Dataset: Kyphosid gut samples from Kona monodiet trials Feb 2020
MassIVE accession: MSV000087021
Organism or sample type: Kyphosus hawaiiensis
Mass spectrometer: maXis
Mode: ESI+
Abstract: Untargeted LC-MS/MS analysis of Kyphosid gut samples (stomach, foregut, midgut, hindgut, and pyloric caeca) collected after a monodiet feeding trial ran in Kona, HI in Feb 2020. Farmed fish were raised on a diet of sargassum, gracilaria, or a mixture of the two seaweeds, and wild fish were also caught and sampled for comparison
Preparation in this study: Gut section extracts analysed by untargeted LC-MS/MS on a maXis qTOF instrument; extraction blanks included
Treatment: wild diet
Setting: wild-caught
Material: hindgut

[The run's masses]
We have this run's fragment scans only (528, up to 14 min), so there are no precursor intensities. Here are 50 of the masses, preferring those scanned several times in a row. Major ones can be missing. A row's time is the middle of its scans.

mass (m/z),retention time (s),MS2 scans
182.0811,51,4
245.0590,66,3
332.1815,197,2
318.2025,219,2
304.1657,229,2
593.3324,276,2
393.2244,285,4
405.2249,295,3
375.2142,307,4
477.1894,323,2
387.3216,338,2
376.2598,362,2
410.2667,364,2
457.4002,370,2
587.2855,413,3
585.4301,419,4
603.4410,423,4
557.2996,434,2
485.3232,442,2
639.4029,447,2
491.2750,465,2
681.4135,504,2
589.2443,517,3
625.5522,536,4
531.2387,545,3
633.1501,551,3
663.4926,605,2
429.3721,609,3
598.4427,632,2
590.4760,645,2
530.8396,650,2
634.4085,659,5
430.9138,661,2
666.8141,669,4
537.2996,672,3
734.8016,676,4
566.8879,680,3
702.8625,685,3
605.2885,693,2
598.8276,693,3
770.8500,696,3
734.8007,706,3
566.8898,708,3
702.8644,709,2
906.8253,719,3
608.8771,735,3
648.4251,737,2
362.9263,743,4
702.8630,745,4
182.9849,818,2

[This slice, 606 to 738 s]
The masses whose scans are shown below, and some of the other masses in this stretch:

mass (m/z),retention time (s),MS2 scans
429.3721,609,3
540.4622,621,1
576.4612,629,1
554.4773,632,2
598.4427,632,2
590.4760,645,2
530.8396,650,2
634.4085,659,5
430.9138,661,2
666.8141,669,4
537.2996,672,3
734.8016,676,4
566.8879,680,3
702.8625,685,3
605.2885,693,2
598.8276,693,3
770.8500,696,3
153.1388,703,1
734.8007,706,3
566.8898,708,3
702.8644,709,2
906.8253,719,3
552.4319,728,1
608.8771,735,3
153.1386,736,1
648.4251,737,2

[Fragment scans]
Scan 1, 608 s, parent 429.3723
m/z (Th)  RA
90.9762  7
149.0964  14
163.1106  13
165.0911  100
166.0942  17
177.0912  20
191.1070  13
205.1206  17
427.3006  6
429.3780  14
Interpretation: Ion formula C29H49O2+; adduct and structure open.
Possible structures for C29H48O2 [M+H]+ (probability): Cc1c(C)c2c(c(C)c1O)CCC(C)(C=CCC(C)CCCC(C)CCCC(C)C)O2 (0.26); none of these (0.74)
Peak formulas, by exact mass: 429.3780 C29H49O2+ (precursor); 191.1070 C12H15O2+; 177.0912 C11H13O2+; 165.0911 C10H13O2+; 149.0964 C10H13O+

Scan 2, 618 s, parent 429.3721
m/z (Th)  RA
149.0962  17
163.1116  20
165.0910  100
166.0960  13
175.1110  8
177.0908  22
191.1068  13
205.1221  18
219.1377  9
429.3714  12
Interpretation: Ion formula C29H49O2+; adduct and structure open. Class: Prenol lipids.
Peak formulas, by exact mass: 429.3714 C29H49O2+ (precursor); 219.1377 C14H19O2+; 205.1221 C13H17O2+; 191.1068 C12H15O2+; 177.0908 C11H13O2+; 165.0910 C10H13O2+; 163.1116 C11H15O+; 149.0962 C10H13O+

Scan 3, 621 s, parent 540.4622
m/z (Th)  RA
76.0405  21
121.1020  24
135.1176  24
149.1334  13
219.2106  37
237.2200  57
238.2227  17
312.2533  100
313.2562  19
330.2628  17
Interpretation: Likely formula C32H61NO5 ([M+H]+, ion C32H62NO5+).
Possible structures for C32H61NO5 [M+H]+ (probability): CCCCCCCCCCCCCC(=O)OC(CCCCCCCCCCCCC)CC(=O)NCC(=O)O (in silico) (0.12); CC(C)CCCCCCCCCCC(=O)OC(CCCCCCCCCCC(C)C)CC(=O)NCC(=O)O (0.07); 2-(8-tetradecanoyloxyhexadecanoylamino)acetic acid, CCCCCCCCCCCCCC(=O)OC(CCCCCCCC)CCCCCCC(=O)NCC(=O)O (0.05); none of these (0.76)
Peak formulas, by exact mass: 312.2533 C18H34NO3+; 219.2106 C16H27+; 149.1334 C11H17+; 135.1176 C10H15+; 121.1020 C9H13+

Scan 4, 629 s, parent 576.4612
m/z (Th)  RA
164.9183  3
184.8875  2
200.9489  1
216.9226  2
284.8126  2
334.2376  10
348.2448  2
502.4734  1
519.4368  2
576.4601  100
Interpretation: Ion formula C33H63NNaO5+; adduct and structure open. A better scan would help confirm this.

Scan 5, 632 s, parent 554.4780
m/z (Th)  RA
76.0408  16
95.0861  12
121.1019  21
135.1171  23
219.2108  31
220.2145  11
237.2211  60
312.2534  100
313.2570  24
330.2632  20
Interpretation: Tentatively CC(C)CCCCCCCCCCCC(=O)OC(CCCCCCCCCCC(C)C)CC(=O)NCC(=O)O or a related isomer (C33H63NO5, [M+H]+).
Possible structures for C33H63NO5 [M+H]+ (probability): CC(C)CCCCCCCCCCCC(=O)OC(CCCCCCCCCCC(C)C)CC(=O)NCC(=O)O (0.11); Topostin B-553, CCCCCCCCCCCCCC(CC(=O)NCC(=O)O)OC(=O)CCCCCCCCCCCC(C)C (0.08); none of these (0.81)
Peak formulas, by exact mass: 312.2534 C18H34NO3+; 237.2211 C16H29O+; 219.2108 C16H27+; 135.1171 C10H15+; 121.1019 C9H13+; 95.0861 C7H11+

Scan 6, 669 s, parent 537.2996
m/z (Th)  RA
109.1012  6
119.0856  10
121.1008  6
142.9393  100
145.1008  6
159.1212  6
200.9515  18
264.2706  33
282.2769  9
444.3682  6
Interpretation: Fragments with one fitting formula: 119.0856 C9H11+, 109.1012 C8H13+.

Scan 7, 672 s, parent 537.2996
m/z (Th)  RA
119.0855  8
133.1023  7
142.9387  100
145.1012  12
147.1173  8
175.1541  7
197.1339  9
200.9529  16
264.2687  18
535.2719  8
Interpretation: Fragments with one fitting formula: 147.1173 C11H15+, 145.1012 C11H13+, 119.0855 C9H11+.

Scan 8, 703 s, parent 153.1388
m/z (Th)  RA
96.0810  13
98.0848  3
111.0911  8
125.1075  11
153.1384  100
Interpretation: Ion formula C9H17N2+; adduct and structure open. Class: Azepanes.
Peak formulas, by exact mass: 153.1384 C9H17N2+ (precursor); 125.1075 C7H13N2+ (loss of C2H4); 111.0911 C6H11N2+ (loss of C3H6); 96.0810 C6H10N+ (loss of C3H7N)

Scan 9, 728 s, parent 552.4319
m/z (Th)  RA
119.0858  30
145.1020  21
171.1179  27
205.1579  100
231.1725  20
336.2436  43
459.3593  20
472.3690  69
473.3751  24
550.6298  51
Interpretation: Fragments with one fitting formula: 145.1020 C11H13+, 119.0858 C9H11+.

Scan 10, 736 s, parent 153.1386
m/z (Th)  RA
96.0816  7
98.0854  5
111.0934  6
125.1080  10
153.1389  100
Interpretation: Ion formula C9H17N2+; adduct and structure open. Class: Azepanes.
Peak formulas, by exact mass: 153.1389 C9H17N2+ (precursor); 125.1080 C7H13N2+ (loss of C2H4); 96.0816 C6H10N+ (loss of C3H7N)

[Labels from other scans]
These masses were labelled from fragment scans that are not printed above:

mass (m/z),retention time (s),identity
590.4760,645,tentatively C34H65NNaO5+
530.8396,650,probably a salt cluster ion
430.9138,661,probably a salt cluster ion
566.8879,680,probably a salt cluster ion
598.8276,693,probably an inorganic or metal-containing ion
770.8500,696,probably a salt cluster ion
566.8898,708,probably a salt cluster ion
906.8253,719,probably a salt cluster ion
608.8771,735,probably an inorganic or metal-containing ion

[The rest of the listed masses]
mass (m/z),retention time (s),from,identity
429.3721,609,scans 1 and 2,C29H49O2+
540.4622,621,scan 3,probably C32H61NO5 [M+H]+
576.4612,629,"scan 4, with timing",probably [M+Na]+ of the molecule that gives 554.4773 (C33H63NO5)
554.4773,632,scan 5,"tentatively CC(C)CCCCCCCCCCCC(=O)OC(CCCCCCCCCCC(C)C)CC(=O)NCC(=O)O or an isomer, C33H63NO5 [M+H]+"
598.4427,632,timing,probably [M+2Na-H]+ of the molecule that gives 554.4773 (C33H63NO5)
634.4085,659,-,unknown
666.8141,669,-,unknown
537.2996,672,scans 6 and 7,unknown
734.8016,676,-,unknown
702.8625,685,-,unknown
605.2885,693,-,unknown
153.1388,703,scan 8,C9H17N2+
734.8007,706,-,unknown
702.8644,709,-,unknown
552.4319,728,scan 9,unknown
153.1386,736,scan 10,C9H17N2+
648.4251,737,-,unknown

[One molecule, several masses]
- At 632 s, 3 masses probably come from one molecule, tentatively CC(C)CCCCCCCCCCCC(=O)OC(CCCCCCCCCCC(C)C)CC(=O)NCC(=O)O or an isomer (C33H63NO5): 554.4773 [M+H]+, 576.4612 [M+Na]+ and 598.4427 [M+2Na-H]+.